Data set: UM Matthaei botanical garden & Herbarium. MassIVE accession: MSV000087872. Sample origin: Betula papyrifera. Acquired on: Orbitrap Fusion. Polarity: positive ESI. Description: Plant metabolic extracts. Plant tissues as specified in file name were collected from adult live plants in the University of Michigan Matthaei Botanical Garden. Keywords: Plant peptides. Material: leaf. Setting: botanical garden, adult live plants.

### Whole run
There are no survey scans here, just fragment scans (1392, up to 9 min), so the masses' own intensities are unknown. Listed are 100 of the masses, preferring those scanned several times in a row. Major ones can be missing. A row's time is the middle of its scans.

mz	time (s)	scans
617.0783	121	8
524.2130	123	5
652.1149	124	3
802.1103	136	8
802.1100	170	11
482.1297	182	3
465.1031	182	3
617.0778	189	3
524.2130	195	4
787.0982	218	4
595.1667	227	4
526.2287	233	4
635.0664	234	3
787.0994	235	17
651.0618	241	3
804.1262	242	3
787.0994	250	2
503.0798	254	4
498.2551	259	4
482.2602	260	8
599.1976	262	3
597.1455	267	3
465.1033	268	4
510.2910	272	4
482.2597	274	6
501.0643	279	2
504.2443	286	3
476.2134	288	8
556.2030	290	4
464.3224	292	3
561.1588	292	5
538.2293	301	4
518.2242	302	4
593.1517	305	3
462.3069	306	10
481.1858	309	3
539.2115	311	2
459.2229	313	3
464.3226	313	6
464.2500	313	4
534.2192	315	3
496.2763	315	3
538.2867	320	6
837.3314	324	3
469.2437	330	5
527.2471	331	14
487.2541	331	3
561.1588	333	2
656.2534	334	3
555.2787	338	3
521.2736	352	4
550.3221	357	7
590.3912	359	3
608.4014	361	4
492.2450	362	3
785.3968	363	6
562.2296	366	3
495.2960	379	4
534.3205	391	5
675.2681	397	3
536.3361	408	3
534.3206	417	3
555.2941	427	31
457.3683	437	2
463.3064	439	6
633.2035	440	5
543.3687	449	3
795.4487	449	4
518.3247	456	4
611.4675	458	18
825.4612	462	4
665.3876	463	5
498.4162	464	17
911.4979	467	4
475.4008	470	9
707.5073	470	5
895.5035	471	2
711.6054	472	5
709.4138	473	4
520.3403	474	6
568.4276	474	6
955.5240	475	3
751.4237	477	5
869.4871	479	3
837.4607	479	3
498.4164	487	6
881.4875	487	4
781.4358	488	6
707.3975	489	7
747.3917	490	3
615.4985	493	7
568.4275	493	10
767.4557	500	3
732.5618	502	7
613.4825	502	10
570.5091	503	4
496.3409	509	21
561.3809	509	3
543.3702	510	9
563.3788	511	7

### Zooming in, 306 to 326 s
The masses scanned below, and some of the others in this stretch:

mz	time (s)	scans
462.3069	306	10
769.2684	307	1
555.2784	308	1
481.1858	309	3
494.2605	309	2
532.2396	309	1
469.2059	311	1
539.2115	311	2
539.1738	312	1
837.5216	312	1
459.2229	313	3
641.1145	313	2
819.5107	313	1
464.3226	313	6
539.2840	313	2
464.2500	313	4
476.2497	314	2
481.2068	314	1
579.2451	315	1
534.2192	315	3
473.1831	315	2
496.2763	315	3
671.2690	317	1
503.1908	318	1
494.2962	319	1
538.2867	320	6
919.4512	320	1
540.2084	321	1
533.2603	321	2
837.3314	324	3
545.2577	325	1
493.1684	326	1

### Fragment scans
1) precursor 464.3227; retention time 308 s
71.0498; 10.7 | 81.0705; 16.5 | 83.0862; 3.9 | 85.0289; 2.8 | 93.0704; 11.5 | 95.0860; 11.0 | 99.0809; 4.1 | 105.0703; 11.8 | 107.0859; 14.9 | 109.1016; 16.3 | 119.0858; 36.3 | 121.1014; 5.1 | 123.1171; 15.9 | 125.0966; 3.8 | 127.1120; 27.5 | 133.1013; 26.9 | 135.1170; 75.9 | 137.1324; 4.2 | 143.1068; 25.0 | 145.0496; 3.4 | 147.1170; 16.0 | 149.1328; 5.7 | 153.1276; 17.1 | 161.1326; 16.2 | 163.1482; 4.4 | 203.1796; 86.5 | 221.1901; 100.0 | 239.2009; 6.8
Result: Ion C23H46NO8+, likely [M+NH4]+ of C23H42O8; structure open.
Peak assignments: 71.0498: C4H7O+ | 81.0705: C6H9+ | 93.0704: C7H9+ | 95.0860: C7H11+ | 99.0809: C6H11O+ | 105.0703: C8H9+ | 107.0859: C8H11+ | 109.1016: C8H13+ | 119.0858: C9H11+ | 121.1014: C9H13+ | 123.1171: C9H15+ | 127.1120: C8H15O+ | 133.1013: C10H13+ | 135.1170: C10H15+ | 137.1324: C10H17+ | 143.1068: C8H15O2+ | 147.1170: C11H15+ | 149.1328: C11H17+ | 153.1276: C10H17O+ | 161.1326: C12H17+ | 163.1482: C12H19+ | 203.1796: C15H23+ | 221.1901: C15H25O+ | 239.2009: C15H27O2+

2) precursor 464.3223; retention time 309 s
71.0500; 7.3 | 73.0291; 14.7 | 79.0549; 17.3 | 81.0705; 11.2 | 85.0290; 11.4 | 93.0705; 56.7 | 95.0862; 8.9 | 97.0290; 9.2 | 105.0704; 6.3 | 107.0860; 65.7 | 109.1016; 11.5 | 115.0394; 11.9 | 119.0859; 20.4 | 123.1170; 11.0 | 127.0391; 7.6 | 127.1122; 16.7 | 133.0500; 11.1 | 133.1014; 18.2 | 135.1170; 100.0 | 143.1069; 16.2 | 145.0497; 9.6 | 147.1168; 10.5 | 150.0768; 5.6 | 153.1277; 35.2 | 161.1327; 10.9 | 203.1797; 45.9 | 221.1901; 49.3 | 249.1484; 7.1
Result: Ion C23H46NO8+, likely [M+NH4]+ of C23H42O8; structure open.
Peak assignments: 71.0500: C4H7O+ | 73.0291: C3H5O2+ | 79.0549: C6H7+ | 81.0705: C6H9+ | 85.0290: C4H5O2+ | 93.0705: C7H9+ | 95.0862: C7H11+ | 97.0290: C5H5O2+ | 105.0704: C8H9+ | 107.0860: C8H11+ | 109.1016: C8H13+ | 115.0394: C5H7O3+ | 119.0859: C9H11+ | 123.1170: C9H15+ | 127.0391: C6H7O3+ | 127.1122: C8H15O+ | 133.0500: C5H9O4+ | 133.1014: C10H13+ | 135.1170: C10H15+ | 143.1069: C8H15O2+ | 145.0497: C6H9O4+ | 147.1168: C11H15+ | 150.0768: C5H12NO4+ | 153.1277: C10H17O+ | 161.1327: C12H17+ | 203.1797: C15H23+ | 221.1901: C15H25O+ | 249.1484: C15H21O3+

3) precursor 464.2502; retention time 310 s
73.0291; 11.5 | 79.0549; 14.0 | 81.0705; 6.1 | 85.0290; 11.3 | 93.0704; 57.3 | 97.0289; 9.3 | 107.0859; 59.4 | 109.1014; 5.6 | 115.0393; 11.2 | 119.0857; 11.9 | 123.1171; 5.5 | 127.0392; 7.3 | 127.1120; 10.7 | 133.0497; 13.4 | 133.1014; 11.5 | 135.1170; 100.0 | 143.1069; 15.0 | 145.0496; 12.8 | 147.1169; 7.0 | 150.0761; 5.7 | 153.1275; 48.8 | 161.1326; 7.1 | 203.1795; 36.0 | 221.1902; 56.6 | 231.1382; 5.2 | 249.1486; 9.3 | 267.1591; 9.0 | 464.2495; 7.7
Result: Ion C21H38NO10+, likely [M+NH4]+ of C21H34O10; structure open.
Peak assignments: 73.0291: C3H5O2+ | 79.0549: C6H7+ | 81.0705: C6H9+ | 85.0290: C4H5O2+ | 93.0704: C7H9+ | 97.0289: C5H5O2+ | 107.0859: C8H11+ | 109.1014: C8H13+ | 115.0393: C5H7O3+ | 119.0857: C9H11+ | 123.1171: C9H15+ | 127.0392: C6H7O3+ | 127.1120: C8H15O+ | 133.0497: C5H9O4+ | 133.1014: C10H13+ | 135.1170: C10H15+ | 143.1069: C8H15O2+ | 145.0496: C6H9O4+ | 147.1169: C11H15+ | 150.0761: C5H12NO4+ | 153.1275: C10H17O+ | 161.1326: C12H17+ | 203.1795: C15H23+ | 221.1902: C15H25O+ | 231.1382: C15H19O2+ | 249.1486: C15H21O3+ | 267.1591: C15H23O4+ loss of C6H15NO6 | 464.2495: C21H38NO10+ precursor

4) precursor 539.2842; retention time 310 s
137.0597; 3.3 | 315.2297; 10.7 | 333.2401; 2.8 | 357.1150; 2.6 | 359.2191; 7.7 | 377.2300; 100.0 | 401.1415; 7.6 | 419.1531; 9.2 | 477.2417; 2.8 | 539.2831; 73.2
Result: Ion C26H44NaO10+, likely [M+Na]+ of C26H44O10; structure open.
Peak assignments: 315.2297: C19H32NaO2+ | 377.2300: C20H34NaO5+ loss of C6H10O5 | 539.2831: C26H44NaO10+ precursor

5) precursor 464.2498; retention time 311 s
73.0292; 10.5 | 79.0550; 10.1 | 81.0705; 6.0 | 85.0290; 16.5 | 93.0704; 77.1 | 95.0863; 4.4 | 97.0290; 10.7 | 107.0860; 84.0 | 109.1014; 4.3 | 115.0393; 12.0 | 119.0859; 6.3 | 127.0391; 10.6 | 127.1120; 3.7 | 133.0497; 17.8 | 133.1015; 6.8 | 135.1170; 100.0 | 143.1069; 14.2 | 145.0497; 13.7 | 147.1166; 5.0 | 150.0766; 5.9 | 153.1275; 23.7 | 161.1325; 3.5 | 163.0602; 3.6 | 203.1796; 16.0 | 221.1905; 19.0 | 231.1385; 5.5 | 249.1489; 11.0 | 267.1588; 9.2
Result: Level 3: C21H34O10 | [M+NH4]+ | C12CC(CC=C1COC1OC(COC3OCC(O)(CO)C3O)C(O)C(O)C1O)C2(C)C or isomer The spectrum does not separate it from [(1S,5R)-6,6-Dimethylbicyclo[3.1.1]hept-2-en-2-yl]methyl 6-O-alpha-L-arabinopyranosyl-beta-D-glucopyranoside (CC1(C)C2CC=C(COC3OC(COC4OCC(O)C(O)C4O)C(O)C(O)C3O)C1C2).
Peak assignments: 73.0292: C3H5O2+ | 79.0550: C6H7+ | 85.0290: C4H5O2+ | 93.0704: C7H9+ | 95.0863: C7H11+ | 97.0290: C5H5O2+ | 107.0860: C8H11+ | 115.0393: C5H7O3+ | 119.0859: C9H11+ | 127.0391: C6H7O3+ | 133.0497: C5H9O4+ | 135.1170: C10H15+ | 145.0497: C6H9O4+ | 147.1166: C11H15+ | 150.0766: C5H12NO4+ | 153.1275: C10H17O+ | 161.1325: C12H17+ | 163.0602: C6H11O5+

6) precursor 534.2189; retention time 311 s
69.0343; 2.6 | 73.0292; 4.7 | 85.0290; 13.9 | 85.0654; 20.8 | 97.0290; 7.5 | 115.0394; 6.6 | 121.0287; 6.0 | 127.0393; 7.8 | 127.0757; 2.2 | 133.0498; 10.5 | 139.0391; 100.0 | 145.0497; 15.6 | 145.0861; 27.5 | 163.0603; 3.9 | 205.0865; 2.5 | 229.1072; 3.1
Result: Ion C23H36NO13+, likely [M+NH4]+ of C23H32O13; structure open. Class: Fatty Acyls.
Peak assignments: 73.0292: C3H5O2+ | 85.0290: C4H5O2+ | 85.0654: C5H9O+ | 97.0290: C5H5O2+ | 115.0394: C5H7O3+ | 121.0287: C7H5O2+ | 127.0393: C6H7O3+ | 133.0498: C5H9O4+ | 139.0391: C7H7O3+ | 145.0497: C6H9O4+ | 145.0861: C7H13O3+

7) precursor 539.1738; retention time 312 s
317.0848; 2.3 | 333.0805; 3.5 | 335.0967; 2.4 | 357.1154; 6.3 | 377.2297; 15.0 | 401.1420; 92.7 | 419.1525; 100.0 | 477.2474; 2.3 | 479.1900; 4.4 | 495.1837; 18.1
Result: Appears at about the same time as scan 6, and the two masses fit one molecule, C23H32O13, as [M+NH4]+ there and [M+Na]+ here. So this ion is probably C23H32NaO13+.
Peak assignments: 401.1420: C16H26NaO10+ loss of C7H6O3 | 419.1525: C16H28NaO11+ loss of C7H4O2

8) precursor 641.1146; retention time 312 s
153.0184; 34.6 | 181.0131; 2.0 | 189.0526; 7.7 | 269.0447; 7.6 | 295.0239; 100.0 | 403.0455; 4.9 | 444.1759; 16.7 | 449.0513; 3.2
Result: Ion C30H25O16+, likely [M+H]+ of C30H24O16; structure open.
Peak assignments: 153.0184: C7H5O4+ | 269.0447: C15H9O5+

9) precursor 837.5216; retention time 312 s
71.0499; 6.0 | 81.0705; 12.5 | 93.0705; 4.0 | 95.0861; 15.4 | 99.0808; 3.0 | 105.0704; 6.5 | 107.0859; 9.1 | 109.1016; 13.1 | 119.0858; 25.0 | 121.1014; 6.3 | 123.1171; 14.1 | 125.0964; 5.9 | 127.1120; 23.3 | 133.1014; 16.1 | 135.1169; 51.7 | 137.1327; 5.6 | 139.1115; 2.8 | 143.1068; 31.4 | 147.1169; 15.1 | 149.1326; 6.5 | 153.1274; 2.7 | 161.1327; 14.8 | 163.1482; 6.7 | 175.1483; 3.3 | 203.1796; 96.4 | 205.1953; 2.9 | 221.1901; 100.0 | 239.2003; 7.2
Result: Tentative composition C42H77O16+. Another ion of the same compound would help confirm this.
Peak assignments: 71.0499: C4H7O+ | 81.0705: C6H9+ | 93.0705: C7H9+ | 95.0861: C7H11+ | 105.0704: C8H9+ | 107.0859: C8H11+ | 109.1016: C8H13+ | 119.0858: C9H11+ | 121.1014: C9H13+ | 123.1171: C9H15+ | 125.0964: C8H13O+ | 127.1120: C8H15O+ | 133.1014: C10H13+ | 135.1169: C10H15+ | 137.1327: C10H17+ | 143.1068: C8H15O2+ | 147.1169: C11H15+ | 149.1326: C11H17+ | 161.1327: C12H17+ | 163.1482: C12H19+ | 203.1796: C15H23+ | 221.1901: C15H25O+

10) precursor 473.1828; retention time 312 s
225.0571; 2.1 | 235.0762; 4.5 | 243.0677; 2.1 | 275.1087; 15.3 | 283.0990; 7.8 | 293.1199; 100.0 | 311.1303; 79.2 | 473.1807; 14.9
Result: Tentative composition C26H25N4O5+. This scan alone may not settle the call.
Peak assignments: 235.0762: C16H11O2+ | 283.0990: C18H11N4+ loss of C8H14O5 | 293.1199: C22H15N+• | 311.1303: C20H15N4+ loss of C6H10O5 | 473.1807: C26H25N4O5+ precursor

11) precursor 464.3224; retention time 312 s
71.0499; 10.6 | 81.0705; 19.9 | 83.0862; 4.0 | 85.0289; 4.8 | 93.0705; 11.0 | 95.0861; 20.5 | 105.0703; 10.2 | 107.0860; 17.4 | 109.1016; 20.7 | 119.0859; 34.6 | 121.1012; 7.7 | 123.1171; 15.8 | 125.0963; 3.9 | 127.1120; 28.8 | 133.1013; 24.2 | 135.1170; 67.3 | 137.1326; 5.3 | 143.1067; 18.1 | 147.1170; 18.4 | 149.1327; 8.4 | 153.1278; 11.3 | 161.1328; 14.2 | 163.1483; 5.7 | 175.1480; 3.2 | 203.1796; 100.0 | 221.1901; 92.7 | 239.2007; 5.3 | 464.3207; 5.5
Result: Ion C23H46NO8+, likely [M+NH4]+ of C23H42O8; structure open.
Peak assignments: 71.0499: C4H7O+ | 81.0705: C6H9+ | 83.0862: C6H11+ | 85.0289: C4H5O2+ | 93.0705: C7H9+ | 95.0861: C7H11+ | 105.0703: C8H9+ | 107.0860: C8H11+ | 109.1016: C8H13+ | 119.0859: C9H11+ | 121.1012: C9H13+ | 123.1171: C9H15+ | 127.1120: C8H15O+ | 133.1013: C10H13+ | 135.1170: C10H15+ | 137.1326: C10H17+ | 143.1067: C8H15O2+ | 147.1170: C11H15+ | 149.1327: C11H17+ | 153.1278: C10H17O+ | 161.1328: C12H17+ | 163.1483: C12H19+ | 203.1796: C15H23+ | 221.1901: C15H25O+ | 239.2007: C15H27O2+ | 464.3207: C23H46NO8+ precursor

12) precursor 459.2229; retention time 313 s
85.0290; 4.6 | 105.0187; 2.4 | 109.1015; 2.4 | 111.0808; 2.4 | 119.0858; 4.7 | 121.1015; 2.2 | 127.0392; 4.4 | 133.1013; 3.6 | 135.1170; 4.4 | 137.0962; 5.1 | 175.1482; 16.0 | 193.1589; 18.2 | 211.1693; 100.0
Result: Ion formula C22H35O10+; adduct and structure open.
Peak assignments: 85.0290: C4H5O2+ | 119.0858: C9H11+ | 127.0392: C6H7O3+ | 135.1170: C10H15+ | 137.0962: C9H13O+ | 175.1482: C13H19+ | 193.1589: C13H21O+ | 211.1693: C13H23O2+

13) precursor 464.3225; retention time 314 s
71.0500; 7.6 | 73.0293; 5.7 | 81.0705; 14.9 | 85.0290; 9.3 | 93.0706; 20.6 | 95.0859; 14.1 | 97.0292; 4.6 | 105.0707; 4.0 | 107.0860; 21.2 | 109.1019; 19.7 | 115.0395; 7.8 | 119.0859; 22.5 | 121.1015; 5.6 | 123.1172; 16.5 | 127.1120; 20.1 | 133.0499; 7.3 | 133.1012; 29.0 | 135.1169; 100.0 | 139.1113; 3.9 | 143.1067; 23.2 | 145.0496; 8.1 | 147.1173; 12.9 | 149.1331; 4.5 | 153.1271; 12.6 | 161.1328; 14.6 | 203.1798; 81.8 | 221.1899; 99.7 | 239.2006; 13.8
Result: Ion C23H46NO8+, likely [M+NH4]+ of C23H42O8; structure open.
Peak assignments: 71.0500: C4H7O+ | 73.0293: C3H5O2+ | 81.0705: C6H9+ | 85.0290: C4H5O2+ | 93.0706: C7H9+ | 95.0859: C7H11+ | 97.0292: C5H5O2+ | 107.0860: C8H11+ | 109.1019: C8H13+ | 115.0395: C5H7O3+ | 119.0859: C9H11+ | 121.1015: C9H13+ | 123.1172: C9H15+ | 127.1120: C8H15O+ | 133.0499: C5H9O4+ | 133.1012: C10H13+ | 135.1169: C10H15+ | 143.1067: C8H15O2+ | 145.0496: C6H9O4+ | 147.1173: C11H15+ | 149.1331: C11H17+ | 153.1271: C10H17O+ | 161.1328: C12H17+ | 203.1798: C15H23+ | 221.1899: C15H25O+ | 239.2006: C15H27O2+

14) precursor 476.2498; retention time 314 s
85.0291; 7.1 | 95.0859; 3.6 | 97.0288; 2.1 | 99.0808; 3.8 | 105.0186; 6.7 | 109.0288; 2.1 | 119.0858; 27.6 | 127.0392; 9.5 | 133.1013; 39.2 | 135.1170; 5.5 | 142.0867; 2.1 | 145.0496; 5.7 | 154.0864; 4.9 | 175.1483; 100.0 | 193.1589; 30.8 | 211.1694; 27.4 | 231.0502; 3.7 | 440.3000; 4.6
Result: Ion C22H38NO10+, likely [M+NH4]+ of C22H34O10; structure open.
Chance of each structure for C22H34O10 [M+NH4]+: CC1=CC(=O)CC(C)(C)C1CCC(C)OC1OC(COC(=O)CC(=O)O)C(O)C(O)C1O (38%) | CC(=O)CCC1=C(C)CC(OC2OC(COC(=O)CC(=O)O)C(O)C(O)C2O)CC1(C)C (in silico) (4%) | other (58%)
Peak assignments: 85.0291: C4H5O2+ | 105.0186: C3H5O4+ | 119.0858: C9H11+ | 127.0392: C6H7O3+ | 133.1013: C10H13+ | 135.1170: C10H15+ | 145.0496: C6H9O4+ | 154.0864: C8H12NO2+ | 175.1483: C13H19+ | 193.1589: C13H21O+ | 211.1694: C13H23O2+

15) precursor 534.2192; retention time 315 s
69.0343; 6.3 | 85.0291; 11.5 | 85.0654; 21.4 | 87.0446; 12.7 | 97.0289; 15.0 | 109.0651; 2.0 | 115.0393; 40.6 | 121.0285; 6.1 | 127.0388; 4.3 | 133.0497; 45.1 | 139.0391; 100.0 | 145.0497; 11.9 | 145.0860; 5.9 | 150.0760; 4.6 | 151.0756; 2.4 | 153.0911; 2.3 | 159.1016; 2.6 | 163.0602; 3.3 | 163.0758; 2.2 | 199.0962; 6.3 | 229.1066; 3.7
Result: Ion C23H36NO13+, likely [M+NH4]+ of C23H32O13; structure open. Class: Fatty Acyls.
Peak assignments: 69.0343: C4H5O+ | 85.0291: C4H5O2+ | 85.0654: C5H9O+ | 87.0446: C4H7O2+ | 97.0289: C5H5O2+ | 115.0393: C5H7O3+ | 121.0285: C7H5O2+ | 127.0388: C6H7O3+ | 133.0497: C5H9O4+ | 139.0391: C7H7O3+ | 145.0497: C6H9O4+ | 145.0860: C7H13O3+ | 150.0760: C5H12NO4+ | 199.0962: C10H15O4+

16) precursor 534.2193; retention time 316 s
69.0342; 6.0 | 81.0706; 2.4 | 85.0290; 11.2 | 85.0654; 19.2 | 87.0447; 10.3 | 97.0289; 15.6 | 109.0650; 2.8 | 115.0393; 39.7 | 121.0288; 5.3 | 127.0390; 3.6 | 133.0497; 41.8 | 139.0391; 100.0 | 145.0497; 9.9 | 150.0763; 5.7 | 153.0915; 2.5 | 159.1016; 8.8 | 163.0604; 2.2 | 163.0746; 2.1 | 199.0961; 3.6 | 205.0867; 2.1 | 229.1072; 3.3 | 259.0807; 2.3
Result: Ion C23H36NO13+, likely [M+NH4]+ of C23H32O13; structure open.
Peak assignments: 69.0342: C4H5O+ | 85.0290: C4H5O2+ | 85.0654: C5H9O+ | 87.0447: C4H7O2+ | 97.0289: C5H5O2+ | 115.0393: C5H7O3+ | 121.0288: C7H5O2+ | 133.0497: C5H9O4+ | 139.0391: C7H7O3+ | 145.0497: C6H9O4+ | 150.0763: C5H12NO4+ | 159.1016: C8H15O3+

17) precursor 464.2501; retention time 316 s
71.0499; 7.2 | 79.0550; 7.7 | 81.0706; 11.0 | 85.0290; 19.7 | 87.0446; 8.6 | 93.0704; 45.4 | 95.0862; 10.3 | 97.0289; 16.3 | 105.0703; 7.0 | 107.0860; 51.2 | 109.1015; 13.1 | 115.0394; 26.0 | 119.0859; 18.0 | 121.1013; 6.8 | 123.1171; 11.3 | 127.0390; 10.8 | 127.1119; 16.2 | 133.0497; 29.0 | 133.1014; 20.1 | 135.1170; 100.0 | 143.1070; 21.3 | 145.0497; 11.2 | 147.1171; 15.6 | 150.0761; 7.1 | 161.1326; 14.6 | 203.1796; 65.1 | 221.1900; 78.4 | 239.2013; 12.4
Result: Ion C21H38NO10+, likely [M+NH4]+ of C21H34O10; structure open.
Peak assignments: 71.0499: C4H7O+ | 79.0550: C6H7+ | 81.0706: C6H9+ | 85.0290: C4H5O2+ | 87.0446: C4H7O2+ | 93.0704: C7H9+ | 95.0862: C7H11+ | 97.0289: C5H5O2+ | 105.0703: C8H9+ | 107.0860: C8H11+ | 109.1015: C8H13+ | 115.0394: C5H7O3+ | 119.0859: C9H11+ | 121.1013: C9H13+ | 123.1171: C9H15+ | 127.0390: C6H7O3+ | 127.1119: C8H15O+ | 133.0497: C5H9O4+ | 133.1014: C10H13+ | 135.1170: C10H15+ | 143.1070: C8H15O2+ | 145.0497: C6H9O4+ | 147.1171: C11H15+ | 150.0761: C5H12NO4+ | 161.1326: C12H17+ | 203.1796: C15H23+ | 221.1900: C15H25O+ | 239.2013: C15H27O2+

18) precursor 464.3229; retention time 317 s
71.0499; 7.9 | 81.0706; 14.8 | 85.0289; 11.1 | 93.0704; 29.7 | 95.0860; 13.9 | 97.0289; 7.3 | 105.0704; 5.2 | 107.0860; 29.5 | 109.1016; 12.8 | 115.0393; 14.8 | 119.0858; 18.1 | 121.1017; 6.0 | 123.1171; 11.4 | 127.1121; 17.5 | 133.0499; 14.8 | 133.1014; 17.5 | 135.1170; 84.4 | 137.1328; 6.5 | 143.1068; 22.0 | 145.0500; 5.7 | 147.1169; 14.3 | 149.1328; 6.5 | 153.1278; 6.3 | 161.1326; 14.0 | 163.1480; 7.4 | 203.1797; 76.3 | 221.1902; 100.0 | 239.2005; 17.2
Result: Ion C23H46NO8+, likely [M+NH4]+ of C23H42O8; structure open.
Peak assignments: 71.0499: C4H7O+ | 81.0706: C6H9+ | 85.0289: C4H5O2+ | 93.0704: C7H9+ | 95.0860: C7H11+ | 97.0289: C5H5O2+ | 105.0704: C8H9+ | 107.0860: C8H11+ | 109.1016: C8H13+ | 115.0393: C5H7O3+ | 119.0858: C9H11+ | 121.1017: C9H13+ | 123.1171: C9H15+ | 127.1121: C8H15O+ | 133.0499: C5H9O4+ | 133.1014: C10H13+ | 135.1170: C10H15+ | 137.1328: C10H17+ | 143.1068: C8H15O2+ | 145.0500: C6H9O4+ | 147.1169: C11H15+ | 149.1328: C11H17+ | 153.1278: C10H17O+ | 161.1326: C12H17+ | 163.1480: C12H19+ | 203.1797: C15H23+ | 221.1902: C15H25O+ | 239.2005: C15H27O2+

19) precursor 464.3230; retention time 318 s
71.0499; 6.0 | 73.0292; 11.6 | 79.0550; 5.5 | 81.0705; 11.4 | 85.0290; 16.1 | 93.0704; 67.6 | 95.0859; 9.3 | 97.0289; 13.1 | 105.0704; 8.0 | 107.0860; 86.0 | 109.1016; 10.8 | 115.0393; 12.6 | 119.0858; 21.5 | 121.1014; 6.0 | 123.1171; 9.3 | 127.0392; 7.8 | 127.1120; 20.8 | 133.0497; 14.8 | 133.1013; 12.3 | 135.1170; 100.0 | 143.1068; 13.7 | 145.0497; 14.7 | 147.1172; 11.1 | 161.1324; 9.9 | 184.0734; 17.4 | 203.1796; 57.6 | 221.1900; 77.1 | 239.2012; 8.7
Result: Ion C23H46NO8+, likely [M+NH4]+ of C23H42O8; structure open.
Peak assignments: 71.0499: C4H7O+ | 73.0292: C3H5O2+ | 79.0550: C6H7+ | 81.0705: C6H9+ | 85.0290: C4H5O2+ | 93.0704: C7H9+ | 95.0859: C7H11+ | 97.0289: C5H5O2+ | 105.0704: C8H9+ | 107.0860: C8H11+ | 109.1016: C8H13+ | 115.0393: C5H7O3+ | 119.0858: C9H11+ | 121.1014: C9H13+ | 123.1171: C9H15+ | 127.0392: C6H7O3+ | 127.1120: C8H15O+ | 133.0497: C5H9O4+ | 133.1013: C10H13+ | 135.1170: C10H15+ | 143.1068: C8H15O2+ | 145.0497: C6H9O4+ | 147.1172: C11H15+ | 161.1324: C12H17+ | 203.1796: C15H23+ | 221.1900: C15H25O+ | 239.2012: C15H27O2+

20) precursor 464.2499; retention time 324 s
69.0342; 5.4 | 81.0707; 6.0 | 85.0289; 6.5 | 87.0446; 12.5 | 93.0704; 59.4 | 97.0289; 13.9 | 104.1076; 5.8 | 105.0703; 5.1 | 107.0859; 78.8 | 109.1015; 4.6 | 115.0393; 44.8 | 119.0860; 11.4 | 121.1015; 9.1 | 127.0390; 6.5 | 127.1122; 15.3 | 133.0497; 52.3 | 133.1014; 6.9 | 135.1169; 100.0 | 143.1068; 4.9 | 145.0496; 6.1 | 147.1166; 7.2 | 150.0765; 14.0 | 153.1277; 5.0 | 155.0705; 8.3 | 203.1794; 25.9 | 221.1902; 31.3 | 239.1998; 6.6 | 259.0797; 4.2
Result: Ion formula C21H38NO10+; adduct and structure open. Class: Prenol lipids.
Peak assignments: 69.0342: C4H5O+ | 81.0707: C6H9+ | 85.0289: C4H5O2+ | 87.0446: C4H7O2+ | 93.0704: C7H9+ | 97.0289: C5H5O2+ | 105.0703: C8H9+ | 107.0859: C8H11+ | 109.1015: C8H13+ | 115.0393: C5H7O3+ | 119.0860: C9H11+ | 121.1015: C9H13+ | 127.0390: C6H7O3+ | 127.1122: C8H15O+ | 133.0497: C5H9O4+ | 133.1014: C10H13+ | 135.1169: C10H15+ | 143.1068: C8H15O2+ | 145.0496: C6H9O4+ | 147.1166: C11H15+ | 150.0765: C5H12NO4+ | 153.1277: C10H17O+ | 155.0705: C8H11O3+ | 203.1794: C15H23+ | 221.1902: C15H25O+

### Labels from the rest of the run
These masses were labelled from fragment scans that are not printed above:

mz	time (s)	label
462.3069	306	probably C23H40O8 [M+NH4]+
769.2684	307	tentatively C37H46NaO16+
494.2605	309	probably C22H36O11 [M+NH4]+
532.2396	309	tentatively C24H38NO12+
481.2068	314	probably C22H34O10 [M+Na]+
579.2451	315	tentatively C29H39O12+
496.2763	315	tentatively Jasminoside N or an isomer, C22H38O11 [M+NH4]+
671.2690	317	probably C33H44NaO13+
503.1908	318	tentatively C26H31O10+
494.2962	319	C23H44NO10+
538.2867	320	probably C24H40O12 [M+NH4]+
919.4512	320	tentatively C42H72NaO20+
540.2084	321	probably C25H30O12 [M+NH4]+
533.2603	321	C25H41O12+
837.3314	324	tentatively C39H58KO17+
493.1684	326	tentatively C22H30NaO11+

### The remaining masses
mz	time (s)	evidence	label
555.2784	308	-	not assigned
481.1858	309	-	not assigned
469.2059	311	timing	probably [M+Na]+ of the molecule that gives 464.2500 (C21H34O10)
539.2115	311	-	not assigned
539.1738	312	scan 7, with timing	probably [M+Na]+ of the molecule that gives 534.2192 (C23H32O13)
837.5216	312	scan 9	tentatively C42H77O16+
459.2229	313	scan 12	C22H35O10+
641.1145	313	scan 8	probably C30H24O16 [M+H]+
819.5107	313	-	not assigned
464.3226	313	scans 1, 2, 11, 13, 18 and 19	probably C23H42O8 [M+NH4]+
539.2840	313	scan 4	probably C26H44O10 [M+Na]+
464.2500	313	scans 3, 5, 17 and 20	tentatively CC1(C)C2CC=C(COC3OC(COC4OCC(O)(CO)C4O)C(O)C(O)C3O)C1C2 or an isomer, C21H34O10 [M+NH4]+
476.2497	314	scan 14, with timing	probably [M+NH4]+ of the molecule that gives 481.2068 (C22H34O10)
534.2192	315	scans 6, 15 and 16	probably C23H32O13 [M+NH4]+
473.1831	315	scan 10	tentatively C26H25N4O5+
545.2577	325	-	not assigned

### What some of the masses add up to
- At 313 s, 2 masses probably come from one molecule, tentatively CC1(C)C2CC=C(COC3OC(COC4OCC(O)(CO)C4O)C(O)C(O)C3O)C1C2 or an isomer (C21H34O10): 464.2500 [M+NH4]+ and 469.2059 [M+Na]+.
- At 314 s, 2 masses probably come from one molecule, C22H34O10: 481.2068 [M+Na]+ and 476.2497 [M+NH4]+.
- At 315 s, 2 masses probably come from one molecule, C23H32O13: 534.2192 [M+NH4]+ and 539.1738 [M+Na]+.